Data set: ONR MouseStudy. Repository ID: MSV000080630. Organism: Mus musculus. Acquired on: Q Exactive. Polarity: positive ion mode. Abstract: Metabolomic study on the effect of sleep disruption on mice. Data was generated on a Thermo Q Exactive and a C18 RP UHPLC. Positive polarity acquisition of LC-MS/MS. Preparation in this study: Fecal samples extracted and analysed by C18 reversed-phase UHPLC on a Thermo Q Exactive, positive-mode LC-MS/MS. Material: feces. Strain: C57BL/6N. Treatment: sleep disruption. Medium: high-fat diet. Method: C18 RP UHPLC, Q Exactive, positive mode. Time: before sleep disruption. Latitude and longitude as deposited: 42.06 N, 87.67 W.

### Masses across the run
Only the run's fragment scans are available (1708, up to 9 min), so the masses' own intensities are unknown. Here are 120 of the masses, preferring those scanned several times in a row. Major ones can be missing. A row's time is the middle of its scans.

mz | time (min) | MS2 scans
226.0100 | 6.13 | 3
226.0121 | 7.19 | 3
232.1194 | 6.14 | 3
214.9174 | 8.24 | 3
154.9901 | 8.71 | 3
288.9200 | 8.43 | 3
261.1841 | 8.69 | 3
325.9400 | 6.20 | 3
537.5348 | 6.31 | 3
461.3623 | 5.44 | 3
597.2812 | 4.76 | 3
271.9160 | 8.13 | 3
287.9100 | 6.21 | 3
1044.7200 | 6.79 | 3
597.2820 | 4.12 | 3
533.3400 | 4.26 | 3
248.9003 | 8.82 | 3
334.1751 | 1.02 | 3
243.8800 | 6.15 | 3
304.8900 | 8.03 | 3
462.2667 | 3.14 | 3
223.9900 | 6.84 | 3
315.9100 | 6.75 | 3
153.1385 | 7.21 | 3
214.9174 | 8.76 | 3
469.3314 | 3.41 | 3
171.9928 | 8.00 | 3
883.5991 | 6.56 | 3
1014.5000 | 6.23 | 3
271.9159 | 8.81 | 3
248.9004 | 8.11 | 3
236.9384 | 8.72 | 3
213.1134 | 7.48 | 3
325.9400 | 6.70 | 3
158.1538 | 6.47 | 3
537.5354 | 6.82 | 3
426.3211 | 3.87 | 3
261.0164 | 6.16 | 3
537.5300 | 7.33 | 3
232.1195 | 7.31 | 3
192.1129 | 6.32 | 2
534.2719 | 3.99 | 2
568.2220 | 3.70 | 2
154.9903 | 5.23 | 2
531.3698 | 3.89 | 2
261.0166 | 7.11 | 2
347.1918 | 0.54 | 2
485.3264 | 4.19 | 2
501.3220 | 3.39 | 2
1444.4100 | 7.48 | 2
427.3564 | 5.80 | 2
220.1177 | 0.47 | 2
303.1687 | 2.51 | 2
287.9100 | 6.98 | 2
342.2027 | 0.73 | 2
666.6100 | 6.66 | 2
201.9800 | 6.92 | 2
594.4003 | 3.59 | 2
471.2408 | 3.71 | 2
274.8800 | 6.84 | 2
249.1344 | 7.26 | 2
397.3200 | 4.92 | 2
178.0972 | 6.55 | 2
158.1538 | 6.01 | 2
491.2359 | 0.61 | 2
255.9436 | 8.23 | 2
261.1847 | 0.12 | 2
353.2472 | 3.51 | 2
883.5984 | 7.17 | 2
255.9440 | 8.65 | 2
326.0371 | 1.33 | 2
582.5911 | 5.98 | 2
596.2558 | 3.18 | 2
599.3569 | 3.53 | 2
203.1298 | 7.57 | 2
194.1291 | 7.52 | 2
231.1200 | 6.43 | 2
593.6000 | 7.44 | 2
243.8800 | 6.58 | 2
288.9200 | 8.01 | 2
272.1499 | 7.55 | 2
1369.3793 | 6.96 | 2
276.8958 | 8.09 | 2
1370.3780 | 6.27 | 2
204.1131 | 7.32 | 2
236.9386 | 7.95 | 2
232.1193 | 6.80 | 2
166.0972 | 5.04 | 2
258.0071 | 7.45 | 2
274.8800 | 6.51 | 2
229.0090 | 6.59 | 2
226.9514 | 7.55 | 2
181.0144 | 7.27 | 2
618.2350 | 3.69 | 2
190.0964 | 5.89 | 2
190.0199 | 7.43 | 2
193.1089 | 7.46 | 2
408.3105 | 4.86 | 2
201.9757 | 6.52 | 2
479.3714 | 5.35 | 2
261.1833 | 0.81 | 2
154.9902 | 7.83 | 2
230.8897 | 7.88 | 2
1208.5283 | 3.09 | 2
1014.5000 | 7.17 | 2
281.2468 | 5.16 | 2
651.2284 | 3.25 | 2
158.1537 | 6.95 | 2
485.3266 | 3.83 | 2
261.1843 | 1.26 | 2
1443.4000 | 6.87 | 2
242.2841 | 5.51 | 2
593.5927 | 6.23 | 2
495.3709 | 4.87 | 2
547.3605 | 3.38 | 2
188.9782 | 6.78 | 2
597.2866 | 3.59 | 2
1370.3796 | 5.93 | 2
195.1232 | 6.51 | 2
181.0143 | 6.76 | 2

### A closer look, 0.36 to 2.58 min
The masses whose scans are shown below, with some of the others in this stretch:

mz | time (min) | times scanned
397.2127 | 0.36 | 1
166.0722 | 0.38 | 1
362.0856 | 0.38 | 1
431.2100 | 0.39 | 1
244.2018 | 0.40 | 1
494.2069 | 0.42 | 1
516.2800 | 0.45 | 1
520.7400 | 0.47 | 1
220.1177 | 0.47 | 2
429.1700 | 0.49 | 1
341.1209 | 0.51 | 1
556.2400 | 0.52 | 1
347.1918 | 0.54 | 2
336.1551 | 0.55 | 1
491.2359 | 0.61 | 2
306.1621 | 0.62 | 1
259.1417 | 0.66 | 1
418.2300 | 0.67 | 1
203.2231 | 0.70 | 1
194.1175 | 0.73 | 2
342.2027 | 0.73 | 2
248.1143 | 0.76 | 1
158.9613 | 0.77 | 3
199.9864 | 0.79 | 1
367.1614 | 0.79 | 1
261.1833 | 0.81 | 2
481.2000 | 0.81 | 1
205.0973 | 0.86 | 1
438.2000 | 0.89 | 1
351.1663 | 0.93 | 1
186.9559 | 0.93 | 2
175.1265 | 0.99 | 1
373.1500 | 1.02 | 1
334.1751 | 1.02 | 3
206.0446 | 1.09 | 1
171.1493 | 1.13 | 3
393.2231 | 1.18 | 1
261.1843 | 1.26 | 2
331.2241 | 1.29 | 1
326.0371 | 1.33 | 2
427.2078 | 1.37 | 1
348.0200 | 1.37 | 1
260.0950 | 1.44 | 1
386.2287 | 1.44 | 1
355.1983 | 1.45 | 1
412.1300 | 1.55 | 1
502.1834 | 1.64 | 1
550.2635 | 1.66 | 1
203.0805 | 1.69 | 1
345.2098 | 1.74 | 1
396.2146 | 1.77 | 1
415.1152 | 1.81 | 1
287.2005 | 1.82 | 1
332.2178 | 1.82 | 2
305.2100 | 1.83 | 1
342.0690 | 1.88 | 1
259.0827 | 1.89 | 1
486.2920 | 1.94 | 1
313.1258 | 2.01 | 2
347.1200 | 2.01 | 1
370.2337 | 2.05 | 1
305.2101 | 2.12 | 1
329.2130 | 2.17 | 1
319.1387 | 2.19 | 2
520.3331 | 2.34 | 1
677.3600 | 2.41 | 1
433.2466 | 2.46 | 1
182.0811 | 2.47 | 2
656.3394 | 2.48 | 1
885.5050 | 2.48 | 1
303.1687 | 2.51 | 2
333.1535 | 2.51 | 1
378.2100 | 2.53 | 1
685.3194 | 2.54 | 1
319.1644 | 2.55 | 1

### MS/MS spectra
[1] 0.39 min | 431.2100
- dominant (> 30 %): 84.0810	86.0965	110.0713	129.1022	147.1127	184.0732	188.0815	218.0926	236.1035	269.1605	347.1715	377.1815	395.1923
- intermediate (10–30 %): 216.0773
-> Fragments with one fitting formula: 86.0965 C5H12N+, 84.0810 C5H10N+. Possible markers: 84.0810 (lysine or pipecolate immonium). Tentative formulas, best first: C22H31N4O3S+, score 0.13.

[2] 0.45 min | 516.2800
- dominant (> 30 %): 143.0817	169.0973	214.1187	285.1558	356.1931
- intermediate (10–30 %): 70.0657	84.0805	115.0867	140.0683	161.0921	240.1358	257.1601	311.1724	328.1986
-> Fragments with one fitting formula: 115.0867 C5H11N2O+, 84.0805 C5H10N+, 70.0657 C4H8N+.

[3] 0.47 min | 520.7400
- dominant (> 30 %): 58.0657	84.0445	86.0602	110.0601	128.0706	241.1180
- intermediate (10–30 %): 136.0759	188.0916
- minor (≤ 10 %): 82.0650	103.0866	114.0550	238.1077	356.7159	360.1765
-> Fragments with one fitting formula: 114.0550 C5H8NO2+, 103.0866 C4H11N2O+, 86.0602 C4H8NO+, 84.0445 C4H6NO+, 82.0650 C5H8N+, 58.0657 C3H8N+. Possible markers: 84.0445 (glutamate or glutamine fragment).

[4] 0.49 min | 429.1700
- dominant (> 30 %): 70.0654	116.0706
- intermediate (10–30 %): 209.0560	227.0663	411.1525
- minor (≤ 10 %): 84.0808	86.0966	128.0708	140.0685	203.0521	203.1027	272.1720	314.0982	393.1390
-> Fragments with one fitting formula: 116.0706 C5H10NO2+, 86.0966 C5H12N+, 70.0654 C4H8N+. Possible markers: 70.0654 (proline immonium).

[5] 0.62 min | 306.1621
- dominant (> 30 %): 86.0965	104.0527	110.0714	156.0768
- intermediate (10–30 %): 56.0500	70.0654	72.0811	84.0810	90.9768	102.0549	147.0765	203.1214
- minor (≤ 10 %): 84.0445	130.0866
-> Fragments with one fitting formula: 102.0549 C4H8NO2+, 86.0965 C5H12N+, 84.0810 C5H10N+, 84.0445 C4H6NO+, 72.0811 C4H10N+, 70.0654 C4H8N+, 56.0500 C3H6N+. Possible markers: 86.0965 (leucine or isoleucine immonium), 84.0810 (lysine or pipecolate immonium).

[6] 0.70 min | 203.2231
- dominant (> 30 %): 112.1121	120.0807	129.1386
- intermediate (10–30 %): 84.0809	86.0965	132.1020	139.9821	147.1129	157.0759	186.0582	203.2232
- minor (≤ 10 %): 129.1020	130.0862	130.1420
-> Ion formula C10H27N4+; adduct and structure open. This scan alone may not settle the call. Much of the strong signal is not assigned to this ion.

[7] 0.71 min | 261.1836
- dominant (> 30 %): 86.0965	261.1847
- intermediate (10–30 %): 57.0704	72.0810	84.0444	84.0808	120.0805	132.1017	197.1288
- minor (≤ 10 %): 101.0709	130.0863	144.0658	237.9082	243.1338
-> Fragments with one fitting formula: 86.0965 C5H12N+, 84.0808 C5H10N+, 72.0810 C4H10N+, 57.0704 C4H9+. Possible markers: 86.0965 (leucine or isoleucine immonium), 84.0808 (lysine or pipecolate immonium).

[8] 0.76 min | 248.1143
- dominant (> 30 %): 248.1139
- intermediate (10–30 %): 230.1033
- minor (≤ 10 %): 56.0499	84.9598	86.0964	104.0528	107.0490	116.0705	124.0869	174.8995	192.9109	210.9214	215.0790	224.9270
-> Tentative composition C11H14N5O2+. This scan alone may not settle the call.

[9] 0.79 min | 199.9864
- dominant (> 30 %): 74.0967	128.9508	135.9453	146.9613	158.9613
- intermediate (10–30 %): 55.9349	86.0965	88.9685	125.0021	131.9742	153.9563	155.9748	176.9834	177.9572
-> Reads as inorganic or metal-containing ion.

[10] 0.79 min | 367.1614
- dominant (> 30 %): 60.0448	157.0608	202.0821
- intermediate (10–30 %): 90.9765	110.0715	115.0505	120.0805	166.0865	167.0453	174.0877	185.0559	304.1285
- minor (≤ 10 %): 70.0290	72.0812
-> [M+H]+ of C16H22N4O6; a weak lead is Ser-Asn-Phe, NC(=O)CC(NC(=O)C(N)CO)C(=O)NC(Cc1ccccc1)C(=O)O or something close to it. Class: Polypeptides.
Fragment ions: 60.0448: C2H6NO+; 70.0290: C3H4NO+; 72.0812: C4H10N+; 110.0715: C5H8N3+; 115.0505: C4H7N2O2+; 120.0805: C8H10N+; 157.0608: C6H9N2O3+; 166.0865: C9H12NO2+; 167.0453: C7H7N2O3+; 174.0877: C6H12N3O3+; 185.0559: C7H9N2O4+; 202.0821: C7H12N3O4+; 304.1285: C15H18N3O4+

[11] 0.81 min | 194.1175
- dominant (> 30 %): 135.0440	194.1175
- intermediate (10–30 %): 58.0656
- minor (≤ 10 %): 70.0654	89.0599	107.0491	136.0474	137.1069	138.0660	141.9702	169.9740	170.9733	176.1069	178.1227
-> Ion C11H16NO2+, likely [M]+ of C11H16NO2; structure open.
Fragment ions: 58.0656: C3H8N+; 70.0654: C4H8N+; 107.0491: C7H7O+; 135.0440: C8H7O2+; 176.1069: C11H14NO+; 194.1175: precursor
Ranked candidates for C11H16NO2 [M]+: (4-carboxyphenyl)methyl-trimethylazanium, C[N+](C)(C)Cc1ccc(C(=O)O)cc1: 0.54; (3-carboxyphenyl)methyl-trimethylazanium, C[N+](C)(C)Cc1cccc(C(=O)O)c1: 0.06; something else: 0.40

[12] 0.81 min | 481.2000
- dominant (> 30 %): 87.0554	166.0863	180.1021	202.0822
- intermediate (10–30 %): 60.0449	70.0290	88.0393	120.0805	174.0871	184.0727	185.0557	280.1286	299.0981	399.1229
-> Fragments with one fitting formula: 120.0805 C8H10N+, 88.0393 C3H6NO2+, 87.0554 C3H7N2O+, 70.0290 C3H4NO+, 60.0449 C2H6NO+. Tentative formulas, best first: C19H33N2O12+, score 0.13; C23H33N2O7S+, score 0.08.

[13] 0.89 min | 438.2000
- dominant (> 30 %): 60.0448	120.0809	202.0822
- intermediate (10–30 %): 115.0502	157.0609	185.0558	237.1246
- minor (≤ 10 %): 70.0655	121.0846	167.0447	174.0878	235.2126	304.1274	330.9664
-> Fragments with one fitting formula: 120.0809 C8H10N+, 70.0655 C4H8N+, 60.0448 C2H6NO+. Possible markers: 120.0809 (phenylalanine immonium).

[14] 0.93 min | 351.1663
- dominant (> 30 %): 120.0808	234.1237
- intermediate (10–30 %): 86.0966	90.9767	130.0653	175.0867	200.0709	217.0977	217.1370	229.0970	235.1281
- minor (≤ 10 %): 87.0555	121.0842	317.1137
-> [M+H]+ of C16H22N4O5; a weak lead is Asn-Phe-Ala, CC(NC(=O)C(Cc1ccccc1)NC(=O)C(N)CC(N)=O)C(=O)O or something close to it.
Fragment ions: 86.0966: C5H12N+; 87.0555: C3H7N2O+; 120.0808: C8H10N+; 130.0653: C9H8N+; 175.0867: C10H11N2O+; 200.0709: C12H10NO2+; 217.0977: C12H13N2O2+; 229.0970: C13H13N2O2+; 234.1237: C12H16N3O2+
Ranked candidates for C16H22N4O5 [M+H]+: Asn-Phe-Ala, CC(NC(=O)C(Cc1ccccc1)NC(=O)C(N)CC(N)=O)C(=O)O: 0.12; something else: 0.88

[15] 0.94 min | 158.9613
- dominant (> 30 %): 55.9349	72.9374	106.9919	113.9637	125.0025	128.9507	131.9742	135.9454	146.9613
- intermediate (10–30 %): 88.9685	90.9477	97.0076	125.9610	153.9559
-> Reads as inorganic or metal-containing ion.

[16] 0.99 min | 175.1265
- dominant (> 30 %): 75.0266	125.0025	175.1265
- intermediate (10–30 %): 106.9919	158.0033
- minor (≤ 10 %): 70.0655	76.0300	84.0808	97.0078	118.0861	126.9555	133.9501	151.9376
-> Ion C8H19N2S+, likely [M+H]+ of C8H18N2S; structure open.
Fragment ions: 75.0266: C3H7S+; 175.1265: precursor
Ranked candidates for C8H18N2S [M+H]+: N-(2-methylsulfanylethyl)piperidin-4-amine, CSCCNC1CCNCC1: 0.39; something else: 0.61

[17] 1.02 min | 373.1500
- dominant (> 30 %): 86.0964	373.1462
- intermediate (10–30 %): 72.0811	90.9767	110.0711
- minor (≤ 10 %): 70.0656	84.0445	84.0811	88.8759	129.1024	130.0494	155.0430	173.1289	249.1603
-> Tentative composition C16H22N4NaO5+. Another ion of the same compound would help confirm this.
Fragment ions: 70.0656: C4H8N+; 72.0811: C4H10N+; 84.0445: C4H6NO+; 84.0811: C5H10N+; 86.0964: C5H12N+; 110.0711: C5H8N3+; 129.1024: C6H13N2O+; 130.0494: C5H8NO3+; 155.0430: C4H8N2NaO3+; 249.1603: C14H21N2O2+; 373.1462: precursor

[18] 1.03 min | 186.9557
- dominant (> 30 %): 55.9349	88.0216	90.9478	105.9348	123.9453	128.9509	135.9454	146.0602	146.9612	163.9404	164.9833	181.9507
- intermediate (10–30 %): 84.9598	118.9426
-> Reads as inorganic or metal-containing ion.

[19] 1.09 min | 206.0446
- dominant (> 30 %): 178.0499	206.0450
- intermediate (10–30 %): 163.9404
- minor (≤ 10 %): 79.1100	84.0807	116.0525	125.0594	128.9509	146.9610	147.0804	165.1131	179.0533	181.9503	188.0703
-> [M+H]+ of C10H7NO4; best candidate, uncertain: xanthurenic acid, O=C(O)c1cc(O)c2cccc(O)c2n1. Class: Quinolines and derivatives.
Fragment ions: 178.0499: C9H8NO3+; 206.0450: precursor
Ranked candidates for C10H7NO4 [M+H]+: xanthurenic acid, O=C(O)c1cc(O)c2cccc(O)c2n1: 0.69; something else: 0.31

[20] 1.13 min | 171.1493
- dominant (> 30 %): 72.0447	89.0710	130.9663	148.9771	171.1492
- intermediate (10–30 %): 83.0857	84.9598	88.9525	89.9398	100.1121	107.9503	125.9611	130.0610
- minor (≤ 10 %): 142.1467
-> Tentative composition C9H19N2O+. Much of the strong signal is not assigned to this ion.

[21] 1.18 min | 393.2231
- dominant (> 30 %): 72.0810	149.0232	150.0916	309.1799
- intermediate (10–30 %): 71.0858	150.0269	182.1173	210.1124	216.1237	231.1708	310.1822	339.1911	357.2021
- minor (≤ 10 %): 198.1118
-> Precursor loses 2 H2O to 357.2021, 3 H2O to 339.1911, C6H10O5 to 231.1708. Fragments with one fitting formula: 72.0810 C4H10N+, 71.0858 C5H11+.

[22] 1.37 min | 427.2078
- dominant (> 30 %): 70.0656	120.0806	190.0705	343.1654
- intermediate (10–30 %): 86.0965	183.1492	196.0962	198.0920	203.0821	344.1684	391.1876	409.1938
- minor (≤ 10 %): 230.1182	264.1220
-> Tentative composition C20H31N2O8+. This scan alone may not settle the call.
Fragment ions: 70.0656: C4H8N+; 86.0965: C5H12N+; 120.0806: C8H10N+; 183.1492: C10H19N2O+; 190.0705: C7H12NO5+; 196.0962: C10H14NO3+; 198.0920: C13H12NO+; 203.0821: C11H11N2O2+; 230.1182: C14H16NO2+; 264.1220: C14H18NO4+; 343.1654: C19H23N2O4+; 391.1876: C20H27N2O6+

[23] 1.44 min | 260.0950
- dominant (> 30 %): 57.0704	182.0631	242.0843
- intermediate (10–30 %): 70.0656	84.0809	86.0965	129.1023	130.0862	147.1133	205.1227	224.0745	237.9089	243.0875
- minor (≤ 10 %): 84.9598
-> Tentative composition C11H18NO4S+.
Fragment ions: 57.0704: C4H9+; 70.0656: C4H8N+; 84.0809: C5H10N+; 86.0965: C5H12N+; 130.0862: C6H12NO2+; 182.0631: C9H12NOS+; 224.0745: C11H14NO2S+; 242.0843: C11H16NO3S+

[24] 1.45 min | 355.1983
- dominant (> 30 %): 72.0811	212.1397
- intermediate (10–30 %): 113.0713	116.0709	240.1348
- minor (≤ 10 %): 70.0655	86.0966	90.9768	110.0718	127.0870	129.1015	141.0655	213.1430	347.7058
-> Fragments with one fitting formula: 141.0655 C6H9N2O2+, 127.0870 C6H11N2O+, 116.0709 C5H10NO2+, 113.0713 C5H9N2O+, 86.0966 C5H12N+, 72.0811 C4H10N+, 70.0655 C4H8N+.

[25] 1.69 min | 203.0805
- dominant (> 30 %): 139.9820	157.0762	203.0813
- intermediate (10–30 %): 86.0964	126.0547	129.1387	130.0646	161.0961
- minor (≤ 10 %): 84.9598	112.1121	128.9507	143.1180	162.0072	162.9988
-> Tentative composition C11H11N2O2+.
Fragment ions: 126.0547: C6H8NO2+; 130.0646: C9H8N+; 157.0762: C10H9N2+; 203.0813: precursor

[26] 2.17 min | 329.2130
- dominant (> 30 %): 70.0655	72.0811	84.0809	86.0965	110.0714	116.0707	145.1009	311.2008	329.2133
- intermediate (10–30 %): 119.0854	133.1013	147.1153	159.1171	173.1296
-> Fragments with one fitting formula: 159.1171 C12H15+, 145.1009 C11H13+, 133.1013 C10H13+, 119.0854 C9H11+, 116.0707 C5H10NO2+, 86.0965 C5H12N+, 84.0809 C5H10N+, 72.0811 C4H10N+, 70.0655 C4H8N+. Possible markers: 86.0965 (leucine or isoleucine immonium), 84.0809 (lysine or pipecolate immonium), 70.0655 (proline immonium).

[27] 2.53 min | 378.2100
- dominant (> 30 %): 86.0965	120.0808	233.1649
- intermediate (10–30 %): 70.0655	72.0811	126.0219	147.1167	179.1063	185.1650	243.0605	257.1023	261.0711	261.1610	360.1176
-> Fragments with one fitting formula: 147.1167 C11H15+, 120.0808 C8H10N+, 86.0965 C5H12N+, 72.0811 C4H10N+, 70.0655 C4H8N+. Possible markers: 120.0808 (phenylalanine immonium), 86.0965 (leucine or isoleucine immonium), 70.0655 (proline immonium).

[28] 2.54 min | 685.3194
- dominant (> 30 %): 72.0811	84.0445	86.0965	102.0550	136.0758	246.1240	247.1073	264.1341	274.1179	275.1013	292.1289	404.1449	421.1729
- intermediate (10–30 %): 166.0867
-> Ion C33H45N6O10+, likely [M+H]+ of C33H44N6O10; structure open. Class: Carboxylic acids and derivatives.
Fragment ions: 72.0811: C4H10N+; 84.0445: C4H6NO+; 86.0965: C5H12N+; 102.0550: C4H8NO2+; 136.0758: C8H10NO+; 166.0867: C9H12NO2+; 246.1240: C13H16N3O2+; 247.1073: C13H15N2O3+; 264.1341: C13H18N3O3+; 274.1179: C14H16N3O3+; 292.1289: C14H18N3O4+; 404.1449: C19H22N3O7+
Ranked candidates for C33H44N6O10 [M+H]+: CC(C)C(NC(=O)C(CCC(=O)O)NC(=O)C(Cc1ccc(O)cc1)NC(=O)C(N)CCC(N)=O)C(=O)NC(Cc1ccccc1)C(=O)O (in silico): 0.23; something else: 0.77

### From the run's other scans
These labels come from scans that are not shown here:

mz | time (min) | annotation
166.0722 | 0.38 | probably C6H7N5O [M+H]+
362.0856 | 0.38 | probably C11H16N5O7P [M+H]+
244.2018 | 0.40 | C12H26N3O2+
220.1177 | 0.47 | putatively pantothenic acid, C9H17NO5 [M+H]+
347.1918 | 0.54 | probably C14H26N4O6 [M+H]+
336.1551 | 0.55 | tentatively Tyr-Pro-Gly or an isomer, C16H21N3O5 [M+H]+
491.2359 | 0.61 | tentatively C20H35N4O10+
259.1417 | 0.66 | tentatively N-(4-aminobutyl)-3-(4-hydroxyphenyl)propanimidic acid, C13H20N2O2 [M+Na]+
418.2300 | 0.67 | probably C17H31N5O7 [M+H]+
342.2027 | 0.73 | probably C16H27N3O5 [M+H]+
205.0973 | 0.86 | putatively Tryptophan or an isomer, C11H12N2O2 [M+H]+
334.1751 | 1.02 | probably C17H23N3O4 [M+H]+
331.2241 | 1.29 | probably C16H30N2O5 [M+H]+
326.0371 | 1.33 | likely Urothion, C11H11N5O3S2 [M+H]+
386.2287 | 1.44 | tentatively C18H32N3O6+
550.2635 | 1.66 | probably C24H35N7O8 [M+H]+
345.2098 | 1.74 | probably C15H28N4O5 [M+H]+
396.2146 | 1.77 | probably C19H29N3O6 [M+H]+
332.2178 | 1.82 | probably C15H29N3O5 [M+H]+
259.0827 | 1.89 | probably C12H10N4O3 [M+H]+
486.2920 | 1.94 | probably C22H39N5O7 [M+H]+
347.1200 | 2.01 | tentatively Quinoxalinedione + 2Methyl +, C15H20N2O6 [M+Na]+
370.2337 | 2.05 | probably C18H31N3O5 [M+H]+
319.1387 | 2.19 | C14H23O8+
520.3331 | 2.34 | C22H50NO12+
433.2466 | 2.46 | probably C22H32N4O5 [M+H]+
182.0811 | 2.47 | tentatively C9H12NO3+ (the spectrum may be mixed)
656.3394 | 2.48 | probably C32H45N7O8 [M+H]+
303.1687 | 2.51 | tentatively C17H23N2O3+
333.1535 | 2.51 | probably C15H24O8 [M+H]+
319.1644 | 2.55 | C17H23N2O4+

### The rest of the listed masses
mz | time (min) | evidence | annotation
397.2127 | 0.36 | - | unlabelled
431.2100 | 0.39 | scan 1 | unlabelled
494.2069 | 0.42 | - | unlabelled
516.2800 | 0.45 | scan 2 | unlabelled
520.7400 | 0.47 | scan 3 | unlabelled
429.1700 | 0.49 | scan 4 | unlabelled
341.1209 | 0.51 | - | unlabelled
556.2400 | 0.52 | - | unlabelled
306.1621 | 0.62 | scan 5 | unlabelled
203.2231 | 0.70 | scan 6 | probably C10H27N4+ (the spectrum may be mixed)
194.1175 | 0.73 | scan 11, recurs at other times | probably C11H16NO2 [M]+ (perhaps background, or a peak's tail)
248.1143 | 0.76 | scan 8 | tentatively C11H14N5O2+
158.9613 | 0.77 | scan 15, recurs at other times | probably an inorganic or metal-containing ion (perhaps background, or a peak's tail)
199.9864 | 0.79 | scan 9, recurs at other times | probably an inorganic or metal-containing ion (perhaps background, or a peak's tail)
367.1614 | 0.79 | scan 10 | tentatively Ser-Asn-Phe or an isomer, C16H22N4O6 [M+H]+
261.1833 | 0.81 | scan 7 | unlabelled
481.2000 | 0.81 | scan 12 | unlabelled
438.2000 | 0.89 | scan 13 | unlabelled
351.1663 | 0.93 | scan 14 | tentatively Asn-Phe-Ala or an isomer, C16H22N4O5 [M+H]+
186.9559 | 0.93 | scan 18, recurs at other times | probably an inorganic or metal-containing ion (perhaps background, or a peak's tail)
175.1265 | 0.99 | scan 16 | probably C8H18N2S [M+H]+
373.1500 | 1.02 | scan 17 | tentatively C16H22N4NaO5+
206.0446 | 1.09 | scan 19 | tentatively xanthurenic acid, C10H7NO4 [M+H]+
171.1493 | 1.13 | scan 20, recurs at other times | tentatively C9H19N2O+ (the spectrum may be mixed) (perhaps background, or a peak's tail)
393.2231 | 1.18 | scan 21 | unlabelled
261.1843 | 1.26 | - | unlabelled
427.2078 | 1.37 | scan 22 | tentatively C20H31N2O8+
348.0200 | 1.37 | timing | probably [M+Na]+ of the molecule that gives 326.0371 (likely Urothion)
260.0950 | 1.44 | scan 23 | tentatively C11H18NO4S+
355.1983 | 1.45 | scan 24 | unlabelled
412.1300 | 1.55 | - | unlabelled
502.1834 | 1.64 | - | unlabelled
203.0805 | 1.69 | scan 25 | tentatively C11H11N2O2+
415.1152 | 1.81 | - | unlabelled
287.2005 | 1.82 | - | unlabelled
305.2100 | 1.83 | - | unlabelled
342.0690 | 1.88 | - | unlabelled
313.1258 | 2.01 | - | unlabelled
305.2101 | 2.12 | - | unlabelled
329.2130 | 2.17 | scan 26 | unlabelled
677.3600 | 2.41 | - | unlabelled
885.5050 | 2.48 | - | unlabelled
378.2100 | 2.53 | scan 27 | unlabelled
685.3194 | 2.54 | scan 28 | probably C33H44N6O10 [M+H]+

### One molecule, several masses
- At 1.33 min, 2 masses probably come from one molecule, likely Urothion (C11H11N5O3S2): 326.0371 [M+H]+ and 348.0200 [M+Na]+.